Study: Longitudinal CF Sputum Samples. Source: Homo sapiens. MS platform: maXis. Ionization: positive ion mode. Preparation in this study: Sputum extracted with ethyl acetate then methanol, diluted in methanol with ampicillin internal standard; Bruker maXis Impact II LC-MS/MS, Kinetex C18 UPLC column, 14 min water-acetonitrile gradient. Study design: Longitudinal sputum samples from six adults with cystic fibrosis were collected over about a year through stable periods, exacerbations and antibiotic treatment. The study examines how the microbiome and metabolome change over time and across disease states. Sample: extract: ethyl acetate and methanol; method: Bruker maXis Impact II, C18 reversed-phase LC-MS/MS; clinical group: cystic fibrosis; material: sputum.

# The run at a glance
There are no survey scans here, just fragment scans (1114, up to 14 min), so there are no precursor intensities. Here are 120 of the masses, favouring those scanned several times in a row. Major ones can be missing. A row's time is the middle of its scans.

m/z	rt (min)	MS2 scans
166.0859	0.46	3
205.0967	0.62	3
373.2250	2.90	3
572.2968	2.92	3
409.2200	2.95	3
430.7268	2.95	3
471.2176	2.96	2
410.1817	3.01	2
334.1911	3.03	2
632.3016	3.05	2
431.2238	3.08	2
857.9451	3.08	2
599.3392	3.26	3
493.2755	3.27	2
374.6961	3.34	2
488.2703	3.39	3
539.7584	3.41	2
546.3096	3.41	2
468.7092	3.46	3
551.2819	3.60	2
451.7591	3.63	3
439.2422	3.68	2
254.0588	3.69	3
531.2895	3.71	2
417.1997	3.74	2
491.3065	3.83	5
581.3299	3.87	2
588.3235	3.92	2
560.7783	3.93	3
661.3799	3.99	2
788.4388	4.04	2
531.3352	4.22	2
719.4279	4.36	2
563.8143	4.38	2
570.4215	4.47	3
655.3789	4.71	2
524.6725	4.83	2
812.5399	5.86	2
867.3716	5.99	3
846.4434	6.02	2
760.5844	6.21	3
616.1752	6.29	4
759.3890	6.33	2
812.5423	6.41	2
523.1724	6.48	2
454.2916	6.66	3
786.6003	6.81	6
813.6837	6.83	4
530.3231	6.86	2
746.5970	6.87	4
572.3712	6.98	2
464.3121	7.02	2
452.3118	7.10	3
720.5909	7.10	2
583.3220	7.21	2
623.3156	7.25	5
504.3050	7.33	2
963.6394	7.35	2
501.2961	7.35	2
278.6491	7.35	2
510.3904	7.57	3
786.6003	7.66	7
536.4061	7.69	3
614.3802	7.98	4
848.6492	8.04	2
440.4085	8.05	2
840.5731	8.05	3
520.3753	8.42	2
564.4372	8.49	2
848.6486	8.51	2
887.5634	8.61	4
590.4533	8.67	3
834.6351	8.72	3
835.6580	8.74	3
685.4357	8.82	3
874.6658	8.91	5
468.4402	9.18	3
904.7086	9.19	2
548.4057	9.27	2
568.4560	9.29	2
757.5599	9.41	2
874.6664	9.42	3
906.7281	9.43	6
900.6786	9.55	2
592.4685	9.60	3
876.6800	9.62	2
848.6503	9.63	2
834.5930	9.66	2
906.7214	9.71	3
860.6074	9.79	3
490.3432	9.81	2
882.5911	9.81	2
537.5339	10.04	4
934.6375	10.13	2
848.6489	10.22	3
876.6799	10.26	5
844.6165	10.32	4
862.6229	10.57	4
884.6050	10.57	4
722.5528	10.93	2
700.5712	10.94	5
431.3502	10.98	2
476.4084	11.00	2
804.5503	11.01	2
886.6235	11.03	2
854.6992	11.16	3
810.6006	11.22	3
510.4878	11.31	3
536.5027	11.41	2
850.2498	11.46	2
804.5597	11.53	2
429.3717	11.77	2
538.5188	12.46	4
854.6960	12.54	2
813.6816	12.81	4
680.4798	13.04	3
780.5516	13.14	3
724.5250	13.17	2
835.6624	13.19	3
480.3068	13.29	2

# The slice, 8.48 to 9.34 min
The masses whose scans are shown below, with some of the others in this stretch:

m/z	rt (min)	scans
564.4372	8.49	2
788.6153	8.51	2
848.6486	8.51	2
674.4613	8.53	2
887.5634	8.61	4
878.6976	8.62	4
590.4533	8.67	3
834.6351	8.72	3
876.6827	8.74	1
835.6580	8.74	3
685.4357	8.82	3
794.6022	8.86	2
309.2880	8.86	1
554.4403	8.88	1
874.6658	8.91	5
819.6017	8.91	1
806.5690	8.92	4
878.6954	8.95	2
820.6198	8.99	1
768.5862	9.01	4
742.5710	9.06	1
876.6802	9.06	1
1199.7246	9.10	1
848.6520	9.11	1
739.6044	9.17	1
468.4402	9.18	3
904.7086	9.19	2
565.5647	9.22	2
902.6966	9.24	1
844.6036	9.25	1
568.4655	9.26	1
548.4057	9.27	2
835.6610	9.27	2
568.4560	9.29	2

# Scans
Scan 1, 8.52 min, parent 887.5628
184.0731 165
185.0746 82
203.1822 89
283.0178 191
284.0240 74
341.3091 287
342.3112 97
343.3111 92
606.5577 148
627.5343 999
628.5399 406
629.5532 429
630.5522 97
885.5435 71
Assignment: Tentatively the lipid PI 38:4 (C47H83O13P, [M+H]+). (p = 0.52).
Peak formulas, by exact mass: 627.5343 C41H71O4+

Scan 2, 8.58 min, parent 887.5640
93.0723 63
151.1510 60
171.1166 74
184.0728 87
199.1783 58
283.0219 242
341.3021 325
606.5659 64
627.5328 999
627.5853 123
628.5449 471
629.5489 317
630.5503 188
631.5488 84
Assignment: Tentatively the lipid PI 38:4 (C47H83O13P, [M+H]+). (p = 0.52).
Peak formulas, by exact mass: 171.1166 C13H15+ | 283.0219 C8H12O9P+ | 627.5328 C41H71O4+ | 629.5489 C41H73O4+ | 631.5488 C37H75O7+

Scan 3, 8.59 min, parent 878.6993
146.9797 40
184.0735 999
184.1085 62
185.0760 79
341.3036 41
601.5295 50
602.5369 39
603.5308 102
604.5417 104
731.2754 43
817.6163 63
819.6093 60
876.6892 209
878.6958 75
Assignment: Likely formula C52H96NO7P ([M+H]+, ion C52H97NO7P+). (p = 0.88). Likely class: Glycerophospholipids. A better scan would help confirm this.
Peak formulas, by exact mass: 184.1085 C6H19NO3P+ | 341.3036 C21H41O3+ | 601.5295 C36H74O4P+ | 604.5417 C35H75NO4P+

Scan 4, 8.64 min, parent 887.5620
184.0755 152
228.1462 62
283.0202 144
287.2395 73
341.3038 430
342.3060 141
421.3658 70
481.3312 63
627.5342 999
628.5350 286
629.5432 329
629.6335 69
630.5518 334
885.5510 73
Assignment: Likely formula C47H83O13P ([M+H]+, ion C47H84O13P+). (p = 0.87). Likely class: Glycerophospholipids.
Peak formulas, by exact mass: 283.0202 C8H12O9P+ | 341.3038 C21H41O3+ | 421.3658 C27H49O3+ | 481.3312 C31H45O4+ | 627.5342 C41H71O4+

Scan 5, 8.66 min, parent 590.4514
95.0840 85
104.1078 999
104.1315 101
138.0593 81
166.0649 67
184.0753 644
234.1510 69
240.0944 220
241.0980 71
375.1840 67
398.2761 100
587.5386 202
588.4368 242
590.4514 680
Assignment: Best ion formula, uncertain: C32H65NO6P+. A better scan would help confirm this.

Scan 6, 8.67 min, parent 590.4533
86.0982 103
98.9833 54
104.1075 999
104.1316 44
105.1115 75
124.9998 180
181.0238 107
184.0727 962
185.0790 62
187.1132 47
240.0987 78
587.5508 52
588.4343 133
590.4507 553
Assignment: Tentatively the lipid LPC O-24:2 (C32H64NO6P, [M+H]+). A better scan would help confirm this. (p = 0.54).
Peak formulas, by exact mass: 98.9833 H4O4P+ | 104.1075 C5H14NO+ | 124.9998 C2H6O4P+ | 240.0987 C8H19NO5P+ | 590.4507 precursor

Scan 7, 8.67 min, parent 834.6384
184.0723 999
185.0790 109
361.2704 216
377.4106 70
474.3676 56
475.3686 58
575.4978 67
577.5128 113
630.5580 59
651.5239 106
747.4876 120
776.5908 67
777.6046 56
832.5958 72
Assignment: Best ion formula, uncertain: C49H89NO7P+. A better scan would help confirm this. (p = 0.70).
Peak formulas, by exact mass: 630.5580 C37H77NO4P+ | 776.5908 C46H83NO6P+ loss of C3H6O

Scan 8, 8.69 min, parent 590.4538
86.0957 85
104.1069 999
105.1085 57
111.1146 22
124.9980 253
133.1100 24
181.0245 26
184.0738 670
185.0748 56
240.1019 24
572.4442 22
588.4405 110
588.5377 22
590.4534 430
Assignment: Tentatively the lipid LPC O-24:2 (C32H64NO6P, [M+H]+). (p = 0.52).
Peak formulas, by exact mass: 86.0957 C5H12N+ | 104.1069 C5H14NO+ | 590.4534 precursor

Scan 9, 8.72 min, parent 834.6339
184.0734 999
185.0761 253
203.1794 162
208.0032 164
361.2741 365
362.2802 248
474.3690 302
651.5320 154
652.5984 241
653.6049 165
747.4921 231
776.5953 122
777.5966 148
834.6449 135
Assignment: Best ion formula, uncertain: C49H89NO7P+. (p = 0.58).
Peak formulas, by exact mass: 203.1794 C15H23+ | 361.2741 C23H37O3+ | 362.2802 C19H41NO3P+ | 474.3690 C26H53NO4P+ | 776.5953 C46H83NO6P+ loss of C3H6O | 834.6449 precursor

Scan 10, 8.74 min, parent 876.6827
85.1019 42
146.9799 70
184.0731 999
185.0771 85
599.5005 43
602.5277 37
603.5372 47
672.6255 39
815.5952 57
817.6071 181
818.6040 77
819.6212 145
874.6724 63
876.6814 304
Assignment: Probably PC O-44:6, C52H94NO7P, as [M+H]+. (p = 0.74).
Peak formulas, by exact mass: 85.1019 C6H13+ | 599.5005 C39H67O4+ | 817.6071 C49H86O7P+ loss of C3H9N | 818.6040 C48H85NO7P+ loss of C4H10 | 876.6814 precursor

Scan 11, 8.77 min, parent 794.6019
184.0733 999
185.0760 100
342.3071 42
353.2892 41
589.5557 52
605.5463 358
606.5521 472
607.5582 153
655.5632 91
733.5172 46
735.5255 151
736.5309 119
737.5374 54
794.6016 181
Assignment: Best ion formula, uncertain: C44H86NNaO7P+. (p = 0.51). Likely class: Glycerophospholipids.
Peak formulas, by exact mass: 589.5557 C39H73O3+ | 605.5463 C37H74NaO4+ | 735.5255 C41H77NaO7P+ loss of C3H9N | 794.6016 precursor

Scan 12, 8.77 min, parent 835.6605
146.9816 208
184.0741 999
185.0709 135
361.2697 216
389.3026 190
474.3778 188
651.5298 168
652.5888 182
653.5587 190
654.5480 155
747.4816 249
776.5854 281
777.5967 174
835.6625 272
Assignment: Mass differences fit C3H9N to 776.5854. Formula: undetermined. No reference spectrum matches.

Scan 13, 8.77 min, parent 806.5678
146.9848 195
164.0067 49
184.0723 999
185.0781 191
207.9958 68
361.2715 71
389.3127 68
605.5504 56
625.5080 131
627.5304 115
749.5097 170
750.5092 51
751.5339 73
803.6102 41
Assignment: Probably PC 38:6, C46H80NO8P, as [M+H]+. (p = 0.74).
Peak formulas, by exact mass: 146.9848 C4H4O4P+ | 361.2715 C23H37O3+ | 605.5504 C39H73O4+ | 749.5097 C43H74O8P+ loss of C3H7N

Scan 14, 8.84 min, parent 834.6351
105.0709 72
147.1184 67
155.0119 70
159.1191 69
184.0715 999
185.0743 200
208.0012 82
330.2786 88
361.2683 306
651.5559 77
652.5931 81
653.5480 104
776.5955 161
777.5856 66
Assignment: Best ion formula, uncertain: C49H89NO7P+.

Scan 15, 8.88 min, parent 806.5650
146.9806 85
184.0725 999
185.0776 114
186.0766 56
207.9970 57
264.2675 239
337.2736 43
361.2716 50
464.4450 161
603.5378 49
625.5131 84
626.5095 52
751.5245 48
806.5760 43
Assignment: Best ion formula, uncertain: C46H81NO8P+. (p = 0.64).
Peak formulas, by exact mass: 264.2675 C18H34N+ | 337.2736 C21H37O3+ | 361.2716 C23H37O3+ | 464.4450 C30H58NO2+ | 625.5131 C34H74O7P+ | 626.5095 C33H73NO7P+ | 751.5245 C43H76O8P+ loss of C3H5N | 806.5760 precursor

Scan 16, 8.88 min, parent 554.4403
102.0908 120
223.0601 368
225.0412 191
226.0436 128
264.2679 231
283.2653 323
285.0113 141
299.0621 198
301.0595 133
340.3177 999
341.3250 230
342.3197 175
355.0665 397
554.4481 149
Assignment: Composition C32H60NO6+; not identified further. A better scan would help confirm this.

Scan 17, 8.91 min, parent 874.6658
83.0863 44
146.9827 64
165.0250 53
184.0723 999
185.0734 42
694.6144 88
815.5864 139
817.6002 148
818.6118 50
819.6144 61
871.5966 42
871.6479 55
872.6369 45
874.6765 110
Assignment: Probably PC O-44:7, C52H92NO7P, as [M+H]+. (p = 0.74).
Peak formulas, by exact mass: 83.0863 C6H11+ | 694.6144 C46H80NO3+ | 874.6765 precursor

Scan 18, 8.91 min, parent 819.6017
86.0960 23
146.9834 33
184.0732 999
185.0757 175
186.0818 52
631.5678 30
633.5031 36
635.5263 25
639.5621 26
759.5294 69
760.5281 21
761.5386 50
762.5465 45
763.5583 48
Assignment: Tentatively the lipid SM 42:7;O3 (C47H83N2O7P, [M+H]+). (p = 0.65).
Peak formulas, by exact mass: 759.5294 C45H76O7P+ loss of C2H8N2

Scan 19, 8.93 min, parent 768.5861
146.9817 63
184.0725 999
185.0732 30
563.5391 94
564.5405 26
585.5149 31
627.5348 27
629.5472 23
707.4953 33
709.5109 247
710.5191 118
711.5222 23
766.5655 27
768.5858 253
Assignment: Best ion formula, uncertain: C44H83NO7P+. A better scan would help confirm this. (p = 0.72).
Peak formulas, by exact mass: 563.5391 C37H71O3+ | 768.5858 precursor

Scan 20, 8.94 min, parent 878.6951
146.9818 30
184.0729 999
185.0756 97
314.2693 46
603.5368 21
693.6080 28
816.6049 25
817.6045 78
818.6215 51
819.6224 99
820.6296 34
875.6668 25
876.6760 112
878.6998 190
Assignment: Likely formula C52H96NO7P ([M+H]+, ion C52H97NO7P+). A better scan would help confirm this. (p = 0.70).
Peak formulas, by exact mass: 314.2693 C18H36NO3+ | 819.6224 C49H88O7P+ loss of C3H9N | 878.6998 precursor

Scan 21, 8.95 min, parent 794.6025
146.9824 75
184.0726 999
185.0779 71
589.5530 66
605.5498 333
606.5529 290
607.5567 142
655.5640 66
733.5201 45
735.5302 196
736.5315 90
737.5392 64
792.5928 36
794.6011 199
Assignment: Tentatively the lipid PC O-38:5 (C46H84NO7P, [M+H]+). A better scan would help confirm this. (p = 0.69).
Peak formulas, by exact mass: 589.5530 C39H73O3+ | 605.5498 C39H73O4+ | 655.5640 C43H75O4+ | 735.5302 C43H76O7P+ loss of C3H9N | 794.6011 precursor

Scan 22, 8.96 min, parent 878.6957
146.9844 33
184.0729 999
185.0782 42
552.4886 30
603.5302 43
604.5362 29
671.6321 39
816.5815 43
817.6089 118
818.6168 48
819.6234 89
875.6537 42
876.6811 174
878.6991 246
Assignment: Likely formula C52H96NO7P ([M+H]+, ion C52H97NO7P+). (p = 0.81).
Peak formulas, by exact mass: 819.6234 C49H88O7P+ loss of C3H9N | 878.6991 precursor

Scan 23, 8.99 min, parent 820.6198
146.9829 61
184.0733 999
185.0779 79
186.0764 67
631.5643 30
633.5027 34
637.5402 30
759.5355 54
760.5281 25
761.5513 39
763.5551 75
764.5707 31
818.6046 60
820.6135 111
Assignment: Probably PC O-40:6, C48H86NO7P, as [M+H]+. (p = 0.82).
Peak formulas, by exact mass: 146.9829 C4H4O4P+ | 820.6135 precursor

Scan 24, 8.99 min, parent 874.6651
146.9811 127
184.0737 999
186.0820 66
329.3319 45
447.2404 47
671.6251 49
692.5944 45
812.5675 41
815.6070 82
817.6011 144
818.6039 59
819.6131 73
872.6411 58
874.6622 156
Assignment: Probably PC O-44:7, C52H92NO7P, as [M+H]+. (p = 0.74)

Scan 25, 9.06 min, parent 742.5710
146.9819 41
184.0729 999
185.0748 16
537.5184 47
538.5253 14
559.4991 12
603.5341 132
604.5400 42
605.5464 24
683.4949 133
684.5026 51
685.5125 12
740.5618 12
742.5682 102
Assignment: Probably PC O-34:3, C42H80NO7P, as [M+H]+. (p = 0.77).
Peak formulas, by exact mass: 603.5341 C39H71O4+

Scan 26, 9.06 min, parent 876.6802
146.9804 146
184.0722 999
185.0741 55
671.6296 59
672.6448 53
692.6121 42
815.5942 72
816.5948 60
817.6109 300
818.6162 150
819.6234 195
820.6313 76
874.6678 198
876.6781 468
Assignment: Tentatively the lipid PC O-44:6 (C52H94NO7P, [M+H]+). A better scan would help confirm this. (p = 0.69).
Peak formulas, by exact mass: 671.6296 C45H83O3+ | 672.6448 C48H82N+ | 817.6109 C49H86O7P+ loss of C3H9N | 819.6234 C49H88O7P+ loss of C3H7N | 876.6781 precursor

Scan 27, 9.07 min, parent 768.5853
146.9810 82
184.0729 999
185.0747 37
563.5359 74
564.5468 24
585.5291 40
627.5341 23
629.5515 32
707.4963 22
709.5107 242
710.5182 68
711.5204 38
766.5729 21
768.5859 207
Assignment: Likely formula C44H82NO7P ([M+H]+, ion C44H83NO7P+). A better scan would help confirm this. (p = 0.71)

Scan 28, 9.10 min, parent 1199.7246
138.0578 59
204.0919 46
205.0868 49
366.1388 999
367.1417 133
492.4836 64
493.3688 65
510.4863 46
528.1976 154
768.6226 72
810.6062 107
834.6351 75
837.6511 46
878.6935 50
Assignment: Likely formula C58H106N2O23 ([M+H]+, ion C58H107N2O23+). (p = 0.74).
Possible structures for C58H106N2O23 [M+H]+ (probability): GA1 d18:1/14:0, CCCCCCCCCCCCCC=CC(O)C(COC1OC(CO)C(OC2OC(CO)C(OC3OC(CO)C(O)C(OC4OC(CO)C(O)C(O)C4O)C3NC(C)=O)C(O)C2O)C(O)C1O)NC(=O)CCCCCCCCCCCCC (0.10) | GA1 d18:0/36:5, CCCCC=CCCCCCCCC(=O)NC(COC1OC(CO)C(OC2OC(CO)C(OC3OC(CO)C(O)C(OC4OC(CO)C(O)C(O)C4O)C3NC(C)=O)C(O)C2O)C(O)C1O)C(O)CCCCCCCCCCCCCCC (0.08) | Gb4Cer d18:0/14:1, CCCCC=CCCCCCCCC(=O)NC(COC1OC(CO)C(OC2OC(CO)C(OC3OC(CO)C(O)C(OC4OC(CO)C(O)C(O)C4NC(C)=O)C3O)C(O)C2O)C(O)C1O)C(O)CCCCCCCCCCCCCCC (0.05) | GA1 d20:1/12:0, CCCCCCCCCCCCCCCC=CC(O)C(COC1OC(CO)C(OC2OC(CO)C(OC3OC(CO)C(O)C(OC4OC(CO)C(O)C(O)C4O)C3NC(C)=O)C(O)C2O)C(O)C1O)NC(=O)CCCCCCCCCCC (0.05) | Gb4Cer d18:1/14:0, CCCCCCCCCCCCCC=CC(O)C(COC1OC(CO)C(OC2OC(CO)C(OC3OC(CO)C(O)C(OC4OC(CO)C(O)C(O)C4NC(C)=O)C3O)C(O)C2O)C(O)C1O)NC(=O)CCCCCCCCCCCCC (0.05) | something else (0.67)
Peak formulas, by exact mass: 366.1388 C14H24NO10+ | 510.4863 C32H64NO3+ | 810.6062 C46H84NO10+

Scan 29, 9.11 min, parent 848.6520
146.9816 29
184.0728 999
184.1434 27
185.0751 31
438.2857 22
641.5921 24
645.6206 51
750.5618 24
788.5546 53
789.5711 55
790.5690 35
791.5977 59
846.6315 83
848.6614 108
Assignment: Tentatively the lipid PC O-42:6 (C50H90NO7P, [M+H]+). A better scan would help confirm this. (p = 0.67)

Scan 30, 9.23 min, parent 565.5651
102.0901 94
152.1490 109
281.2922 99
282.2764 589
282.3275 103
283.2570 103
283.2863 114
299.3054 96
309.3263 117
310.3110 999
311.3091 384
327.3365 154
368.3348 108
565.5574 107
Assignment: Tentatively N-[2-(hexadecanoylamino)ethyl]octadecanamide, CCCCCCCCCCCCCCCCCC(=O)NCCNC(=O)CCCCCCCCCCCCCCC or a related isomer (C36H72N2O2, [M+H]+). A better scan would help confirm this. (p = 0.69).
Peak formulas, by exact mass: 299.3054 C18H39N2O+ | 309.3263 C20H41N2+ | 310.3110 C20H40NO+ | 327.3365 C20H43N2O+

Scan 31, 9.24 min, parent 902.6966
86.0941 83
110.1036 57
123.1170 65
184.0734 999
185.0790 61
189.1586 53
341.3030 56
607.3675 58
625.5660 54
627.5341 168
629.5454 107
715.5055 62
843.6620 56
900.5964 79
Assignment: Probably PC O-46:7, C54H96NO7P, as [M+H]+. (p = 0.74).
Peak formulas, by exact mass: 123.1170 C9H15+ | 341.3030 C21H41O3+ | 625.5660 C39H78O3P+ | 627.5341 C41H71O4+ | 715.5055 C43H72O6P+ | 843.6620 C52H92O6P+ loss of C2H5NO

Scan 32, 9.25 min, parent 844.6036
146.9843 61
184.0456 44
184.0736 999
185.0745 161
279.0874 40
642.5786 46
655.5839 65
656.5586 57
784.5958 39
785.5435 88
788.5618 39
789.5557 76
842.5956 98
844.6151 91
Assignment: Probably PC 38:3;O2, C46H86NO10P, as [M+H]+. (p = 0.75).
Peak formulas, by exact mass: 146.9843 C4H4O4P+ | 184.0456 C4H10NO7+ | 655.5839 C40H79O6+ | 656.5586 C42H74NO4+

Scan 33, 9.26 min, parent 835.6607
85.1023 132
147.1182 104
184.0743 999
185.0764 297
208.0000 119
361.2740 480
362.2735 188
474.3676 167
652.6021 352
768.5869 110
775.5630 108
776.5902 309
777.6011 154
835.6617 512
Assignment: Best ion formula, uncertain: C47H93N2NaO6P+. A better scan would help confirm this.

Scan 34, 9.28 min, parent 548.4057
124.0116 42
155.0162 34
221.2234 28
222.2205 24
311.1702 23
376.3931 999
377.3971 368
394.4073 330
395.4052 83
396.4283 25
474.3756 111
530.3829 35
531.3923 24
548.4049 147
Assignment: Best ion formula, uncertain: C29H59NO6P+. A better scan would help confirm this. (p = 0.81).
Peak formulas, by exact mass: 376.3931 C26H50N+ | 548.4049 precursor

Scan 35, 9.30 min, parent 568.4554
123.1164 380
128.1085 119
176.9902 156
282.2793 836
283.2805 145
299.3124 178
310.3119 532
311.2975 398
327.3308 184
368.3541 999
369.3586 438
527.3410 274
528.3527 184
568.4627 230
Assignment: Best ion formula, uncertain: C33H62NO6+. A better scan would help confirm this.

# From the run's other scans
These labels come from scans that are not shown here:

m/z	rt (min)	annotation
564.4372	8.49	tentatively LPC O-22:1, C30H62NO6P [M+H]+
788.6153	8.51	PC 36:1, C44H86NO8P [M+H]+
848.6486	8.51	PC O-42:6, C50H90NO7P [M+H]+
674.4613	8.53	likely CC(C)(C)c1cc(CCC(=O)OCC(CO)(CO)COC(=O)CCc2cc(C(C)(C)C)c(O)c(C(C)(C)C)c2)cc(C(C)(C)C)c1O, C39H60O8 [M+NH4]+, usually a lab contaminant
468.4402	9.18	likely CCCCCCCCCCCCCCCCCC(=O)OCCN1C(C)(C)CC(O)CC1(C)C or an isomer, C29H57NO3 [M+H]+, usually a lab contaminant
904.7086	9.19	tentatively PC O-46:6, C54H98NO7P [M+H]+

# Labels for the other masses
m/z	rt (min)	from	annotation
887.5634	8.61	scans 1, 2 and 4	tentatively PI 38:4, C47H83O13P [M+H]+
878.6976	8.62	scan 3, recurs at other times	probably C52H96NO7P [M+H]+ (perhaps background, or a peak's tail)
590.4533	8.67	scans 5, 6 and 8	tentatively LPC O-24:2, C32H64NO6P [M+H]+
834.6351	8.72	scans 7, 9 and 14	tentatively C49H89NO7P+
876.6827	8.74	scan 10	likely PC O-44:6, C52H94NO7P [M+H]+
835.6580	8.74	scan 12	not assigned
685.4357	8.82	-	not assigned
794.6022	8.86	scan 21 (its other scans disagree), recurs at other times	tentatively PC O-38:5, C46H84NO7P [M+H]+ (perhaps background, or a peak's tail)
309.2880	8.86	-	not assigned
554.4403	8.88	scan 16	probably C32H60NO6+
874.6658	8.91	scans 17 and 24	likely PC O-44:7, C52H92NO7P [M+H]+
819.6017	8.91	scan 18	tentatively SM 42:7;O3, C47H83N2O7P [M+H]+
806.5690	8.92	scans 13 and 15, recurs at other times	likely PC 38:6, C46H80NO8P [M+H]+ (perhaps background, or a peak's tail)
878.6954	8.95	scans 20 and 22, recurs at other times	probably C52H96NO7P [M+H]+ (perhaps background, or a peak's tail)
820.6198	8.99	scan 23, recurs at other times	likely PC O-40:6, C48H86NO7P [M+H]+ (perhaps background, or a peak's tail)
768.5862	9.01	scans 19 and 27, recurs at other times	probably C44H82NO7P [M+H]+ (perhaps background, or a peak's tail)
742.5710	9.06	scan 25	likely PC O-34:3, C42H80NO7P [M+H]+
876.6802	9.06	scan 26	tentatively PC O-44:6, C52H94NO7P [M+H]+
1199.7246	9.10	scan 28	probably C58H106N2O23 [M+H]+
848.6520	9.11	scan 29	tentatively PC O-42:6, C50H90NO7P [M+H]+
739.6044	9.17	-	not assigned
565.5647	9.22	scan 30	tentatively N-[2-(hexadecanoylamino)ethyl]octadecanamide or an isomer, C36H72N2O2 [M+H]+, usually a lab contaminant
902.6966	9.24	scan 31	likely PC O-46:7, C54H96NO7P [M+H]+
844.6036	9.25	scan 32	likely PC 38:3;O2, C46H86NO10P [M+H]+
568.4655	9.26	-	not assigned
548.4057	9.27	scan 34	tentatively C29H59NO6P+
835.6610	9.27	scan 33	tentatively C47H93N2NaO6P+
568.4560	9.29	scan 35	tentatively C33H62NO6+